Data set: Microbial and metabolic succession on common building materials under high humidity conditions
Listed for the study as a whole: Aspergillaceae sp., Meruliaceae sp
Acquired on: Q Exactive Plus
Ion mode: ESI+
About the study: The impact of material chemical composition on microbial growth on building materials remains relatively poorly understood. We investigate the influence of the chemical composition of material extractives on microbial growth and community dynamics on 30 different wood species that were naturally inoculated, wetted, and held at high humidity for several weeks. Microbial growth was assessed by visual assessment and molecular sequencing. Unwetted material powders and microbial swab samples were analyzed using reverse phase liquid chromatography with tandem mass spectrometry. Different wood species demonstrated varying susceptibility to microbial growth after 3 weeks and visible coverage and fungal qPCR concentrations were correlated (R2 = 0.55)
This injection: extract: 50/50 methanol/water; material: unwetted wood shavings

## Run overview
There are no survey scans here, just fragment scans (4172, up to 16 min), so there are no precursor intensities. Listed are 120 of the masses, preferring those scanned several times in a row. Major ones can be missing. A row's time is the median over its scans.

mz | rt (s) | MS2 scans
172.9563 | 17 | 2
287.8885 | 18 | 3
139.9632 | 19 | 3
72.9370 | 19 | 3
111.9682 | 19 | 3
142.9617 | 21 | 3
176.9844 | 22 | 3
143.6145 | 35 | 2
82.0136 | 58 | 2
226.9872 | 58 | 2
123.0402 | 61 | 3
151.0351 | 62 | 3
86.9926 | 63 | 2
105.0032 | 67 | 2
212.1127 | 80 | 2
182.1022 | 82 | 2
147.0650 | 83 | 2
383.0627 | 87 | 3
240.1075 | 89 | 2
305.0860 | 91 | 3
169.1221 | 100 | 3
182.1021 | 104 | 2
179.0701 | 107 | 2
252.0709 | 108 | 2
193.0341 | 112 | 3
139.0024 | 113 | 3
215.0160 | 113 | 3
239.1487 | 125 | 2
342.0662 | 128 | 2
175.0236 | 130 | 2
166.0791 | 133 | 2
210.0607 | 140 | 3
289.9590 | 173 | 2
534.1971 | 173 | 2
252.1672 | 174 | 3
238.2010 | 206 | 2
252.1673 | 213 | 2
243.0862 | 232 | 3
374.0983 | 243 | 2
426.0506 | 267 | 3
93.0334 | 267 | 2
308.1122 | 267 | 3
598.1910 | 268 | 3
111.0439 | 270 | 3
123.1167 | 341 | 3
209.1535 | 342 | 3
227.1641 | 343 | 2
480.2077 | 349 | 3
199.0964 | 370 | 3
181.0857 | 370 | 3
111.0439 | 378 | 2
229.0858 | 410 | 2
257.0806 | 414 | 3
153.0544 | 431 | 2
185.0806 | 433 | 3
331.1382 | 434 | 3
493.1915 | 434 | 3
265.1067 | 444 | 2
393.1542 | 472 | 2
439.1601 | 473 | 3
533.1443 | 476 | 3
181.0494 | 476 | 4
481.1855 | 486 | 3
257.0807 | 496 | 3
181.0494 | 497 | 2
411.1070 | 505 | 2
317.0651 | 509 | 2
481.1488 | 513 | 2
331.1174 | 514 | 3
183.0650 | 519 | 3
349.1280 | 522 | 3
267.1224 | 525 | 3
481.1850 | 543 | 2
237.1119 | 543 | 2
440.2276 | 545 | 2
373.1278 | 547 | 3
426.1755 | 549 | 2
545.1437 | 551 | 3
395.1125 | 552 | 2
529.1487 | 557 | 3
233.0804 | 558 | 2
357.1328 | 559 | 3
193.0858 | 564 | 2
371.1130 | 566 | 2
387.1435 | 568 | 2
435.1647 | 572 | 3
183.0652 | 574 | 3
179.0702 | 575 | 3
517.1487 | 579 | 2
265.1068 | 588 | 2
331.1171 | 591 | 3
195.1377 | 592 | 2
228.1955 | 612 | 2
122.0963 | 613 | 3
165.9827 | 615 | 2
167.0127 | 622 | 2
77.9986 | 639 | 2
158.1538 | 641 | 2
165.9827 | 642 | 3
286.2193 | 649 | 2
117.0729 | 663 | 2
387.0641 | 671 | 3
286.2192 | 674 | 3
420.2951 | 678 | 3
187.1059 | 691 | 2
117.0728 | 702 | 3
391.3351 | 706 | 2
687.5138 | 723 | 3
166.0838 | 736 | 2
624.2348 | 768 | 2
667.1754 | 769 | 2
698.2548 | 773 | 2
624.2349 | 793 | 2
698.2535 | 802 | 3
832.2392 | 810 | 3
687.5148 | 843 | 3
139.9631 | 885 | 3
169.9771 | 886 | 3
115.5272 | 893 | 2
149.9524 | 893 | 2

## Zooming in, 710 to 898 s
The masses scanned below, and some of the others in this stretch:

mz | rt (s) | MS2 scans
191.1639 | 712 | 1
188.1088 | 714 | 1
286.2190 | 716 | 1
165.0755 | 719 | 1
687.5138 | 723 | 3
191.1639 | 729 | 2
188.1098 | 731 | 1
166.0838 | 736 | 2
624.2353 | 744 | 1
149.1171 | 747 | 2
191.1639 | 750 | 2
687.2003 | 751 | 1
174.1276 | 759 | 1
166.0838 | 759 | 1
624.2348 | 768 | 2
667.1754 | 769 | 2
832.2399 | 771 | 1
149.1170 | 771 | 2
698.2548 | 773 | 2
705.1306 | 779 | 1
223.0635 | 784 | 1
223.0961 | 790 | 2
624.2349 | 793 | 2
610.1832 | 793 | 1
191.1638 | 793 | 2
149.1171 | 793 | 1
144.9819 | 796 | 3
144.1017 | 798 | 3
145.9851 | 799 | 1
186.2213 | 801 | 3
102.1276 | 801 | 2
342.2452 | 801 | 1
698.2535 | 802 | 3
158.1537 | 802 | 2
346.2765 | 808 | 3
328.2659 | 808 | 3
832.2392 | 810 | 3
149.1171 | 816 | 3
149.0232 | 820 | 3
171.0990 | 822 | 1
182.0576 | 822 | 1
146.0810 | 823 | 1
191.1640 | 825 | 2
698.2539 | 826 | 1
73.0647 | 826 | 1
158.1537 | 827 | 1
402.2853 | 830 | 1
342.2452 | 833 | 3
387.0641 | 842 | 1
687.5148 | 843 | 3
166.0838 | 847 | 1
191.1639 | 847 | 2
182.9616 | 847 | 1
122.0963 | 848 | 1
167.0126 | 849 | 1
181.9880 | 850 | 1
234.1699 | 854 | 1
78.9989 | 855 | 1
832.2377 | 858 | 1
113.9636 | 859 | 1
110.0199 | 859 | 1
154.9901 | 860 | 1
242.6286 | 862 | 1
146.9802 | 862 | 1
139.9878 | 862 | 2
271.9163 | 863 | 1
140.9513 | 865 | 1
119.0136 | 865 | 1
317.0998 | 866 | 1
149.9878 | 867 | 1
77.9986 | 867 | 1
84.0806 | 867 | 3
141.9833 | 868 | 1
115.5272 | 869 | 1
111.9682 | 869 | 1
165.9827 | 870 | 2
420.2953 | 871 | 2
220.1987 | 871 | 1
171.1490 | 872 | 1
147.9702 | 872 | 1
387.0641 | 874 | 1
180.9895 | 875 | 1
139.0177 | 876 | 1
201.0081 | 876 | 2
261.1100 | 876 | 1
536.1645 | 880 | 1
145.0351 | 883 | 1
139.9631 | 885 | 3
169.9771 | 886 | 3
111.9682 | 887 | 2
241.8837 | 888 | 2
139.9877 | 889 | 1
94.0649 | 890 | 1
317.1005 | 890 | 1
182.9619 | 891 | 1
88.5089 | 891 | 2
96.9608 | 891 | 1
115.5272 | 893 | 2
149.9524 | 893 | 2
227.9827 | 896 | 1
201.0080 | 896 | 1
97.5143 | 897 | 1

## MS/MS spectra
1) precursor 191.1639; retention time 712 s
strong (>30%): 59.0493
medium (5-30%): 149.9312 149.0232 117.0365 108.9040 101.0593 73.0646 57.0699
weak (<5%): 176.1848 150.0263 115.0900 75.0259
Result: Likely formula C10H22O3 ([M+H]+, ion C10H23O3+). Likely class: Organooxygen compounds.
Candidates for C10H22O3 [M+H]+, with the chance of each:
1-(1-butoxypropan-2-yloxy)propan-2-ol, CCCCOCC(C)OCC(C)O: 0.17
3-(3-butoxypropoxy)propan-1-ol, CCCCOCCCOCCCO (in silico): 0.03
other: 0.80
Annotated peaks:
m/z 57.0699 C4H9+
m/z 59.0493 C3H7O+
m/z 73.0646 C4H9O+
m/z 101.0593 C5H9O2+

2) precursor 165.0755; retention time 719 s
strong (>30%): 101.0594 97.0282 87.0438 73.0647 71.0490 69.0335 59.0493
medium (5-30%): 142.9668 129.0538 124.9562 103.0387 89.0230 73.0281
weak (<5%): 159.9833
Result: Composition C6H13O5+; not identified further.
Annotated peaks:
m/z 59.0493 C3H7O+
m/z 69.0335 C4H5O+
m/z 71.0490 C4H7O+
m/z 73.0281 C3H5O2+
m/z 73.0647 C4H9O+
m/z 87.0438 C4H7O2+
m/z 89.0230 C3H5O3+
m/z 97.0282 C5H5O2+
m/z 101.0594 C5H9O2+
m/z 103.0387 C4H7O3+
m/z 129.0538 C6H9O3+

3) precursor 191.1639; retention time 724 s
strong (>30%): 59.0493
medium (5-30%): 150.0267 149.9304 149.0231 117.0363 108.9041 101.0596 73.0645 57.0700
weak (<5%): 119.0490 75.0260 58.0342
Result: Likely formula C10H22O3 ([M+H]+, ion C10H23O3+). Likely class: Organooxygen compounds.
Candidates for C10H22O3 [M+H]+, with the chance of each:
1-(1-butoxypropan-2-yloxy)propan-2-ol, CCCCOCC(C)OCC(C)O: 0.17
3-(3-butoxypropoxy)propan-1-ol, CCCCOCCCOCCCO (in silico): 0.03
other: 0.80
Annotated peaks:
m/z 57.0700 C4H9+
m/z 59.0493 C3H7O+
m/z 73.0645 C4H9O+
m/z 101.0596 C5H9O2+

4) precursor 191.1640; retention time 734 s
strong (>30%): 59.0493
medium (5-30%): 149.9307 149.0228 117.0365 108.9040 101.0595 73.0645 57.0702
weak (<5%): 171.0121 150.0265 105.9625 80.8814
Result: Likely formula C10H22O3 ([M+H]+, ion C10H23O3+). Likely class: Organooxygen compounds.
Candidates for C10H22O3 [M+H]+, with the chance of each:
1-(1-butoxypropan-2-yloxy)propan-2-ol, CCCCOCC(C)OCC(C)O: 0.17
3-(3-butoxypropoxy)propan-1-ol, CCCCOCCCOCCCO (in silico): 0.03
other: 0.80
Annotated peaks:
m/z 57.0702 C4H9+
m/z 59.0493 C3H7O+
m/z 73.0645 C4H9O+
m/z 101.0595 C5H9O2+

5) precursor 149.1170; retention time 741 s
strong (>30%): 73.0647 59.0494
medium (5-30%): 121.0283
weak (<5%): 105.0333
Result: Likely formula C7H16O3 ([M+H]+, ion C7H17O3+). Likely class: Organooxygen compounds.
Candidates for C7H16O3 [M+H]+, with the chance of each:
1-(1-methoxypropan-2-yloxy)propan-2-ol, COCC(C)OCC(C)O: 0.21
2-(2-methoxypropoxy)propan-1-ol, COC(C)COC(C)CO: 0.03
other: 0.76
Annotated peaks:
m/z 59.0494 C3H7O+
m/z 73.0647 C4H9O+

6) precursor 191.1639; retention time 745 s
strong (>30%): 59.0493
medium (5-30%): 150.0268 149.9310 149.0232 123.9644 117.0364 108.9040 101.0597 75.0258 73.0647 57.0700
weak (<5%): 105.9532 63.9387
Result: Likely formula C10H22O3 ([M+H]+, ion C10H23O3+). Likely class: Organooxygen compounds.
Candidates for C10H22O3 [M+H]+, with the chance of each:
1-(1-butoxypropan-2-yloxy)propan-2-ol, CCCCOCC(C)OCC(C)O: 0.17
3-(3-butoxypropoxy)propan-1-ol, CCCCOCCCOCCCO (in silico): 0.03
other: 0.80
Annotated peaks:
m/z 57.0700 C4H9+
m/z 59.0493 C3H7O+
m/z 73.0647 C4H9O+
m/z 101.0597 C5H9O2+

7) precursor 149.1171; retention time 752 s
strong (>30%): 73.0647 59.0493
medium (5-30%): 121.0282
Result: Likely formula C7H16O3 ([M+H]+, ion C7H17O3+). Likely class: Organooxygen compounds.
Candidates for C7H16O3 [M+H]+, with the chance of each:
1-(1-methoxypropan-2-yloxy)propan-2-ol, COCC(C)OCC(C)O: 0.21
2-(2-methoxypropoxy)propan-1-ol, COC(C)COC(C)CO: 0.03
other: 0.76
Annotated peaks:
m/z 59.0493 C3H7O+
m/z 73.0647 C4H9O+

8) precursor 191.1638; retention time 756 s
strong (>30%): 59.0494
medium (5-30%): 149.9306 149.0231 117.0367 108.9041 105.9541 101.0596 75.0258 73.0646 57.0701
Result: Likely formula C10H22O3 ([M+H]+, ion C10H23O3+). Likely class: Organooxygen compounds.
Candidates for C10H22O3 [M+H]+, with the chance of each:
1-(1-butoxypropan-2-yloxy)propan-2-ol, CCCCOCC(C)OCC(C)O: 0.17
3-(3-butoxypropoxy)propan-1-ol, CCCCOCCCOCCCO (in silico): 0.03
other: 0.80
Annotated peaks:
m/z 57.0701 C4H9+
m/z 59.0494 C3H7O+
m/z 73.0646 C4H9O+
m/z 101.0596 C5H9O2+

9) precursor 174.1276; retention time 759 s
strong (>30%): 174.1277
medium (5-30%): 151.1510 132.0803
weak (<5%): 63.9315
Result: Likely formula C12H15N ([M+H]+, ion C12H16N+).
Annotated peaks:
m/z 132.0803 C9H10N+
m/z 174.1277 precursor

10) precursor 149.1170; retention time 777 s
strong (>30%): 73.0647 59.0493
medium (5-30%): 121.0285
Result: Likely formula C7H16O3 ([M+H]+, ion C7H17O3+). Likely class: Organooxygen compounds.
Candidates for C7H16O3 [M+H]+, with the chance of each:
1-(1-methoxypropan-2-yloxy)propan-2-ol, COCC(C)OCC(C)O: 0.21
2-(2-methoxypropoxy)propan-1-ol, COC(C)COC(C)CO: 0.03
other: 0.76
Annotated peaks:
m/z 59.0493 C3H7O+
m/z 73.0647 C4H9O+

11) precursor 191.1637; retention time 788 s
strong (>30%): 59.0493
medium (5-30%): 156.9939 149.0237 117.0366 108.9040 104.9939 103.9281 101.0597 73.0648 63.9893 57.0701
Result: Likely formula C10H22O3 ([M+H]+, ion C10H23O3+). Likely class: Organooxygen compounds.
Candidates for C10H22O3 [M+H]+, with the chance of each:
1-(1-butoxypropan-2-yloxy)propan-2-ol, CCCCOCC(C)OCC(C)O: 0.17
3-(3-butoxypropoxy)propan-1-ol, CCCCOCCCOCCCO (in silico): 0.03
other: 0.80
Annotated peaks:
m/z 57.0701 C4H9+
m/z 59.0493 C3H7O+
m/z 73.0648 C4H9O+
m/z 101.0597 C5H9O2+

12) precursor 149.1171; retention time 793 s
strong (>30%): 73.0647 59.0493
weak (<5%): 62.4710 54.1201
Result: Likely formula C7H16O3 ([M+H]+, ion C7H17O3+). Likely class: Organooxygen compounds.
Candidates for C7H16O3 [M+H]+, with the chance of each:
1-(1-methoxypropan-2-yloxy)propan-2-ol, COCC(C)OCC(C)O: 0.21
2-(2-methoxypropoxy)propan-1-ol, COC(C)COC(C)CO: 0.03
other: 0.76
Annotated peaks:
m/z 59.0493 C3H7O+
m/z 73.0647 C4H9O+

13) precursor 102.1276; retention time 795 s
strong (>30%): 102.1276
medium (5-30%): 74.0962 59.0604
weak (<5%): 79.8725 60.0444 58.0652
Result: Likely formula C6H15N ([M+H]+, ion C6H16N+).

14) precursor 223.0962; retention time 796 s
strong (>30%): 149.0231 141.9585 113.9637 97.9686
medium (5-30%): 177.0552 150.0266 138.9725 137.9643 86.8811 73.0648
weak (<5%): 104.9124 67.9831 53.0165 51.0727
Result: Tentatively Diethyl phthalate, CCOC(=O)c1ccccc1C(=O)OCC (C12H14O4, [M+H]+). Much of the strong signal is not assigned to this ion.

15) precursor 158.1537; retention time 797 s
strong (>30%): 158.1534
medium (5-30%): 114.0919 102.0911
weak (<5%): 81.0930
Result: Likely formula C9H19NO ([M+H]+, ion C9H20NO+).
Annotated peaks:
m/z 102.0911 C5H12NO+
m/z 114.0919 C6H12NO+
m/z 158.1534 precursor

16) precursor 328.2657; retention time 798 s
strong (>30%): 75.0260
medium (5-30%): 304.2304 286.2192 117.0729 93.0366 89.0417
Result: Level 4: C19H37NOS | [M+H]+.
Annotated peaks:
m/z 75.0260 C3H7S+
m/z 89.0417 C4H9S+
m/z 93.0366 C3H9OS+
m/z 117.0729 C6H13S+
m/z 286.2192 C16H32NOS+

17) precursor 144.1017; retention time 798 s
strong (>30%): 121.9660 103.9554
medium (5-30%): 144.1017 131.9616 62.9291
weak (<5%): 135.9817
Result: Best ion formula, uncertain: C7H14NO2+. Much of the strong signal is not assigned to this ion.

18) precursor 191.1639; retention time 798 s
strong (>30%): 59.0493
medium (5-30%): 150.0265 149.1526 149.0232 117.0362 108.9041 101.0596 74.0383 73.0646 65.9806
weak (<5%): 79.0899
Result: Likely formula C10H22O3 ([M+H]+, ion C10H23O3+). Likely class: Organooxygen compounds.
Candidates for C10H22O3 [M+H]+, with the chance of each:
1-(1-butoxypropan-2-yloxy)propan-2-ol, CCCCOCC(C)OCC(C)O: 0.17
3-(3-butoxypropoxy)propan-1-ol, CCCCOCCCOCCCO (in silico): 0.03
other: 0.80
Annotated peaks:
m/z 59.0493 C3H7O+
m/z 73.0646 C4H9O+
m/z 101.0596 C5H9O2+

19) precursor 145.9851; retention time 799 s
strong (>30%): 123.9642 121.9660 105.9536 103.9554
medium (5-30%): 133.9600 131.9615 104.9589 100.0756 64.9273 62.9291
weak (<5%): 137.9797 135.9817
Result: Reads as inorganic or metal-containing ion.

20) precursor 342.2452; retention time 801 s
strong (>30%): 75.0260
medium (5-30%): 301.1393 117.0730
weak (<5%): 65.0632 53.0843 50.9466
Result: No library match. Ranked ion formulas (unconfirmed): C19H36NO2S+, score 0.39.

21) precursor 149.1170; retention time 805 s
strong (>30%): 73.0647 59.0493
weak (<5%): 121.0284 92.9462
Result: Likely formula C7H16O3 ([M+H]+, ion C7H17O3+). Likely class: Organooxygen compounds.
Candidates for C7H16O3 [M+H]+, with the chance of each:
1-(1-methoxypropan-2-yloxy)propan-2-ol, COCC(C)OCC(C)O: 0.21
2-(2-methoxypropoxy)propan-1-ol, COC(C)COC(C)CO: 0.03
other: 0.76
Annotated peaks:
m/z 59.0493 C3H7O+
m/z 73.0647 C4H9O+

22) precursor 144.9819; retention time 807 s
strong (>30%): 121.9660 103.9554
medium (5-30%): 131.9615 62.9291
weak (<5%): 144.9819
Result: Reads as inorganic or metal-containing ion.

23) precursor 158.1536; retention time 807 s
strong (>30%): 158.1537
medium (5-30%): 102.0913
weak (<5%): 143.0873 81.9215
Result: Likely formula C9H19NO ([M+H]+, ion C9H20NO+).
Annotated peaks:
m/z 102.0913 C5H12NO+
m/z 158.1537 precursor

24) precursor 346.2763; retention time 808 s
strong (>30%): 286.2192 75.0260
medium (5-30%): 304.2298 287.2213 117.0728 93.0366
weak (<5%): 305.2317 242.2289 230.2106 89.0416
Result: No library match. Ranked ion formulas (unconfirmed): C19H40NO2S+, score 0.11. Mass differences fit C3H6 to 304.2298.

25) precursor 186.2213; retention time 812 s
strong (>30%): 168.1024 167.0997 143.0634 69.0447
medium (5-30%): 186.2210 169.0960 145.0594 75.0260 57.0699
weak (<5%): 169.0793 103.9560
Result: Best ion formula, uncertain: C12H28N+. A better scan would help confirm this. Much of the strong signal is not assigned to this ion.

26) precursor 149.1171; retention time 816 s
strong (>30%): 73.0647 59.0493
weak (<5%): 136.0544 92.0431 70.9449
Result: Composition C7H17O3+; not identified further. Likely class: Organooxygen compounds.
Annotated peaks:
m/z 59.0493 C3H7O+
m/z 73.0647 C4H9O+

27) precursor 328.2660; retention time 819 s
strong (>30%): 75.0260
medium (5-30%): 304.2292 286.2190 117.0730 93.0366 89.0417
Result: C19H38NOS+ fits the precursor's mass; [M+H]+ of C19H37NOS. Structure not assigned.
Annotated peaks:
m/z 75.0260 C3H7S+
m/z 89.0417 C4H9S+
m/z 93.0366 C3H9OS+
m/z 117.0730 C6H13S+
m/z 286.2190 C16H32NOS+

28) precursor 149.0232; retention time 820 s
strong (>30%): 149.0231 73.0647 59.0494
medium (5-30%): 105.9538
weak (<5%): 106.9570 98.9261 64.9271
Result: Composition C8H5O3+; not identified further. A better scan would help confirm this. Much of the strong signal is not assigned to this ion.

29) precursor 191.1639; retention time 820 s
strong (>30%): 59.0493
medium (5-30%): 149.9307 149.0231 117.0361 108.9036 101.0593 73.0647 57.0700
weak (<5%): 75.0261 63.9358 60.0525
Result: Likely formula C10H22O3 ([M+H]+, ion C10H23O3+). Likely class: Organooxygen compounds.
Candidates for C10H22O3 [M+H]+, with the chance of each:
1-(1-butoxypropan-2-yloxy)propan-2-ol, CCCCOCC(C)OCC(C)O: 0.17
3-(3-butoxypropoxy)propan-1-ol, CCCCOCCCOCCCO (in silico): 0.03
other: 0.80
Annotated peaks:
m/z 57.0700 C4H9+
m/z 59.0493 C3H7O+
m/z 73.0647 C4H9O+
m/z 101.0593 C5H9O2+

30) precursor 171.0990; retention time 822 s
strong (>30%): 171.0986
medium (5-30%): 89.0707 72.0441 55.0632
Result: Composition C7H16NaO3+; not identified further. This ion alone may not settle the call.

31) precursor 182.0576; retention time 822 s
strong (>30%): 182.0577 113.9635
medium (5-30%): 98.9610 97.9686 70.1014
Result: Best ion formula, uncertain: C7H13KNO2+. This ion alone may not settle the call.

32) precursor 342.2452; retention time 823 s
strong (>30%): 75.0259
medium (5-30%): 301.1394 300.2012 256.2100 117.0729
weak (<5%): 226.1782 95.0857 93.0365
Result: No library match. Ranked ion formulas (unconfirmed): C19H36NO2S+, score 0.56. If right, neutral C19H35NO2S, [M+H]+. Assuming C19H36NO2S+: assigned product ions: 256.2100 C15H30NS+, 117.0729 C6H13S+, 93.0365 C3H9OS+, 75.0259 C3H7S+.

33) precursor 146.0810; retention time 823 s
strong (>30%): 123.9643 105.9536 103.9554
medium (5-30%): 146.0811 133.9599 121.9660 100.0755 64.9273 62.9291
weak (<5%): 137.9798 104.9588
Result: Best ion formula, uncertain: C6H12NO3+. Much of the strong signal is not assigned to this ion.

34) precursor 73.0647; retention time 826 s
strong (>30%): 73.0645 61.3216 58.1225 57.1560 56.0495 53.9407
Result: Best ion formula, uncertain: C4H9O+. Possibly formed in the source. Much of the strong signal is not assigned to this ion.

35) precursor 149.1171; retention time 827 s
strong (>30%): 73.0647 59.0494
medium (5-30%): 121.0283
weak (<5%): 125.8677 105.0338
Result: Likely formula C7H16O3 ([M+H]+, ion C7H17O3+).
Candidates for C7H16O3 [M+H]+, with the chance of each:
1-(1-methoxypropan-2-yloxy)propan-2-ol, COCC(C)OCC(C)O: 0.21
2-(2-methoxypropoxy)propan-1-ol, COC(C)COC(C)CO: 0.03
other: 0.76
Annotated peaks:
m/z 59.0494 C3H7O+
m/z 73.0647 C4H9O+

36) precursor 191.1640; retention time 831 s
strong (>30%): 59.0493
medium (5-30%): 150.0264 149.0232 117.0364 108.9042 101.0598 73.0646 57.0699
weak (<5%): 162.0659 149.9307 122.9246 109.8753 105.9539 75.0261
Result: Likely formula C10H22O3 ([M+H]+, ion C10H23O3+). Likely class: Organooxygen compounds.
Candidates for C10H22O3 [M+H]+, with the chance of each:
1-(1-butoxypropan-2-yloxy)propan-2-ol, CCCCOCC(C)OCC(C)O: 0.17
3-(3-butoxypropoxy)propan-1-ol, CCCCOCCCOCCCO (in silico): 0.03
other: 0.80
Annotated peaks:
m/z 57.0699 C4H9+
m/z 59.0493 C3H7O+
m/z 73.0646 C4H9O+
m/z 101.0598 C5H9O2+

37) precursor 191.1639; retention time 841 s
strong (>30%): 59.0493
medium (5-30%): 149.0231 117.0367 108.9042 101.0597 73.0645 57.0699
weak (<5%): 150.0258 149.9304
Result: Likely formula C10H22O3 ([M+H]+, ion C10H23O3+). Likely class: Organooxygen compounds.
Candidates for C10H22O3 [M+H]+, with the chance of each:
1-(1-butoxypropan-2-yloxy)propan-2-ol, CCCCOCC(C)OCC(C)O: 0.17
3-(3-butoxypropoxy)propan-1-ol, CCCCOCCCOCCCO (in silico): 0.03
other: 0.80
Annotated peaks:
m/z 57.0699 C4H9+
m/z 59.0493 C3H7O+
m/z 73.0645 C4H9O+
m/z 101.0597 C5H9O2+

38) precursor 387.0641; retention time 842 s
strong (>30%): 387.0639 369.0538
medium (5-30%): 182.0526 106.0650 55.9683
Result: Tentatively Cc1cc(N=Nc2ccc3cc(S(=O)(=O)O)ccc3c2)cc(C(=O)O)c1O (C18H14N2O6S, [M+H]+).
Candidates for C18H14N2O6S [M+H]+, with the chance of each:
Cc1cc(N=Nc2ccc3cc(S(=O)(=O)O)ccc3c2)cc(C(=O)O)c1O: 0.52
other: 0.48
Annotated peaks:
m/z 106.0650 C7H8N+
m/z 369.0538 C18H13N2O5S+
m/z 387.0639 precursor

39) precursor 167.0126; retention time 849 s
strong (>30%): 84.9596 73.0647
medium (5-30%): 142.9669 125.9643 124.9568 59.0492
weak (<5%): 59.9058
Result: Reads as inorganic or metal-containing ion.

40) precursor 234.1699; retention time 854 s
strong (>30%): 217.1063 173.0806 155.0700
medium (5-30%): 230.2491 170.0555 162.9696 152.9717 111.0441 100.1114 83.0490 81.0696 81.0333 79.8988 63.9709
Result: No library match. No confident formula. Fragments with one fitting formula: 100.1114 C6H14N+.

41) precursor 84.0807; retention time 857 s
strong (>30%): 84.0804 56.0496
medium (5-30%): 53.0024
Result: Composition C5H10N+; not identified further.
Candidates for C5H11NO [M+H-H2O]+, with the chance of each:
Isovaleramide, CC(C)CC(N)=O: 0.20
N-Butylformamide, CCCCNC=O: 0.05
other: 0.75
Annotated peaks:
m/z 56.0496 C3H6N+
m/z 84.0804 precursor

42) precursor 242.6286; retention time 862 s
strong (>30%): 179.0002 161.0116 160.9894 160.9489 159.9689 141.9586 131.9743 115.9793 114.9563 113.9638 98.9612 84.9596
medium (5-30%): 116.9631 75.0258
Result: Reads as inorganic or metal-containing ion.

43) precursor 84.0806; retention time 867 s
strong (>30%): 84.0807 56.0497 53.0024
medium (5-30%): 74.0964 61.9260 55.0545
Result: Likely formula C5H9N ([M+H]+, ion C5H10N+).
Candidates for C5H9N [M+H]+, with the chance of each:
Pentanenitrile, CCCCC#N: 0.30
2-methyl-1-azabicyclo[1.1.1]pentane, CC1C2CN1C2: 0.09
1,2,3,6-Tetrahydropyridine, C1=CCNCC1: 0.06
other: 0.55
Annotated peaks:
m/z 55.0545 C4H7+
m/z 56.0497 C3H6N+
m/z 84.0807 precursor

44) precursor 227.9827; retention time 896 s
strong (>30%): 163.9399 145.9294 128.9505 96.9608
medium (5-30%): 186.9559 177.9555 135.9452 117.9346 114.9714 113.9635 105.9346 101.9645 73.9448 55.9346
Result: Reads as inorganic or metal-containing ion.

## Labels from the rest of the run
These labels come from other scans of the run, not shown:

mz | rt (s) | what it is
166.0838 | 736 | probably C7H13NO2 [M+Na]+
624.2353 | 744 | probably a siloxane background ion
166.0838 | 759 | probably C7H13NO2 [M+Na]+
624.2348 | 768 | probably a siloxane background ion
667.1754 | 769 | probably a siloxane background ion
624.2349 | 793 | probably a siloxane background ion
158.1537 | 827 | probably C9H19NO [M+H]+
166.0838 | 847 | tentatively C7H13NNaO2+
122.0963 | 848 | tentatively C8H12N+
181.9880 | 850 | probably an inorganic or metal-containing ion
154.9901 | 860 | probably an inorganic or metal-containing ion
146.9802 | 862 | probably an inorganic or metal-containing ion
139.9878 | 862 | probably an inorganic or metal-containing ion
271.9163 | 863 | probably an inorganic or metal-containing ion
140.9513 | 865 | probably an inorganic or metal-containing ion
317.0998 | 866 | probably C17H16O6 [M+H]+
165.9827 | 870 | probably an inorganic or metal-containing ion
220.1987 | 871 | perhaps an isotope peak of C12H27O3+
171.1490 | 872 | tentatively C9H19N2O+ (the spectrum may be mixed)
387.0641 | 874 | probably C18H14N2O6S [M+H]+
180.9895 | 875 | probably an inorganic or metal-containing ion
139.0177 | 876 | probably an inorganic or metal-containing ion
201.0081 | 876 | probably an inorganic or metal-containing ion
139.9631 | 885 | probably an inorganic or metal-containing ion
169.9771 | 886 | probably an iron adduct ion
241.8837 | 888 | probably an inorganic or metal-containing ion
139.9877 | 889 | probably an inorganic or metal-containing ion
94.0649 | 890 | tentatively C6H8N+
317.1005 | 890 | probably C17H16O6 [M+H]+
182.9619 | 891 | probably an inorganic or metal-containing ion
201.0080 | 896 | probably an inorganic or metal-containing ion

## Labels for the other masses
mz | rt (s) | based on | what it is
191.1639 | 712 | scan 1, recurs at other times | probably C10H22O3 [M+H]+ (perhaps background, or a peak's tail)
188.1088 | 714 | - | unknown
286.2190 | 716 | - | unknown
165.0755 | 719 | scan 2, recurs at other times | C6H13O5+ (perhaps background, or a peak's tail)
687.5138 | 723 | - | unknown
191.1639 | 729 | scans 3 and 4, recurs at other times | probably C10H22O3 [M+H]+ (perhaps background, or a peak's tail)
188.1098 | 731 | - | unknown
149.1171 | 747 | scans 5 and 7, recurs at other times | probably C7H16O3 [M+H]+ (perhaps background, or a peak's tail)
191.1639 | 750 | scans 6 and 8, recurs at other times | probably C10H22O3 [M+H]+ (perhaps background, or a peak's tail)
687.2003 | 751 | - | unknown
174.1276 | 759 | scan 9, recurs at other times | probably C12H15N [M+H]+ (perhaps background, or a peak's tail)
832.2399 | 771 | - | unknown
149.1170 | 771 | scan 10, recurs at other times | probably C7H16O3 [M+H]+ (perhaps background, or a peak's tail)
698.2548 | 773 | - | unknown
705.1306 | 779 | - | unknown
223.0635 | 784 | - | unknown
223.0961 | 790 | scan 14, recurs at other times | tentatively Diethyl phthalate, C12H14O4 [M+H]+ (the spectrum may be mixed), usually a lab contaminant (perhaps background, or a peak's tail)
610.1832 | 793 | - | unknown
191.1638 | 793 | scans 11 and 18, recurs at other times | probably C10H22O3 [M+H]+ (perhaps background, or a peak's tail)
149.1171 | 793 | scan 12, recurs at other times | probably C7H16O3 [M+H]+ (perhaps background, or a peak's tail)
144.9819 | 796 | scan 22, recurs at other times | probably an inorganic or metal-containing ion (perhaps background, or a peak's tail)
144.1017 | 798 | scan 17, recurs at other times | tentatively C7H14NO2+ (the spectrum may be mixed) (perhaps background, or a peak's tail)
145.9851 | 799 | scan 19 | probably an inorganic or metal-containing ion
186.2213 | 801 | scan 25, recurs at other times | tentatively C12H28N+ (the spectrum may be mixed) (perhaps background, or a peak's tail)
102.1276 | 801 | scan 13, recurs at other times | probably C6H15N [M+H]+ (perhaps background, or a peak's tail)
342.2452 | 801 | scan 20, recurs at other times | unknown (perhaps background, or a peak's tail)
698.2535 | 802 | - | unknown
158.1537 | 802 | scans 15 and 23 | probably C9H19NO [M+H]+
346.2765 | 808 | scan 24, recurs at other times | unknown (perhaps background, or a peak's tail)
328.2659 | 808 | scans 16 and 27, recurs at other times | probably C19H37NOS [M+H]+ (perhaps background, or a peak's tail)
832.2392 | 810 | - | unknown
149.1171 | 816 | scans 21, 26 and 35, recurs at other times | probably C7H16O3 [M+H]+ (perhaps background, or a peak's tail)
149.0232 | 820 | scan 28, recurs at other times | probably C8H5O3+ (the spectrum may be mixed) (perhaps background, or a peak's tail)
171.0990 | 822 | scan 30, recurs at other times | probably C7H16NaO3+ (perhaps background, or a peak's tail)
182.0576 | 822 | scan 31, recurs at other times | tentatively C7H13KNO2+ (perhaps background, or a peak's tail)
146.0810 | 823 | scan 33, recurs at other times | tentatively C6H12NO3+ (the spectrum may be mixed) (perhaps background, or a peak's tail)
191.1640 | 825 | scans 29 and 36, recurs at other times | probably C10H22O3 [M+H]+ (perhaps background, or a peak's tail)
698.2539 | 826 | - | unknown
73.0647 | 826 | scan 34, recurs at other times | tentatively C4H9O+ (the spectrum may be mixed) (perhaps background, or a peak's tail)
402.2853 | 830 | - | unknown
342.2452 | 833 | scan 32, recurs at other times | unknown (perhaps background, or a peak's tail)
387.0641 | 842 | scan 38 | tentatively Cc1cc(N=Nc2ccc3cc(S(=O)(=O)O)ccc3c2)cc(C(=O)O)c1O, C18H14N2O6S [M+H]+
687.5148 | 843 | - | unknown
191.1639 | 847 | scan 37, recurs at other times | probably C10H22O3 [M+H]+ (perhaps background, or a peak's tail)
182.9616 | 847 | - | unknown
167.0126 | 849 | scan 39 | probably an inorganic or metal-containing ion
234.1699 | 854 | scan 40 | unknown
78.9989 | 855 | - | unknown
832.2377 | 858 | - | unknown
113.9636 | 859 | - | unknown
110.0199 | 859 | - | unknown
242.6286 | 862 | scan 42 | probably an inorganic or metal-containing ion
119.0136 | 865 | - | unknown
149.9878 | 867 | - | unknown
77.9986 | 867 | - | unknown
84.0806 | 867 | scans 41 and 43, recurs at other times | probably C5H9N [M+H]+ (perhaps background, or a peak's tail)
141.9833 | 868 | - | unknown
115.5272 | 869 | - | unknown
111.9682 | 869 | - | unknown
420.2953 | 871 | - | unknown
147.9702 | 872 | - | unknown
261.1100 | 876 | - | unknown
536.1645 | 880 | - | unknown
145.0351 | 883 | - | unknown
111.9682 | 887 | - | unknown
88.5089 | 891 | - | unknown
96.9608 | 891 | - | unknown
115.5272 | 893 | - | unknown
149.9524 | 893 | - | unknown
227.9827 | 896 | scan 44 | probably an inorganic or metal-containing ion
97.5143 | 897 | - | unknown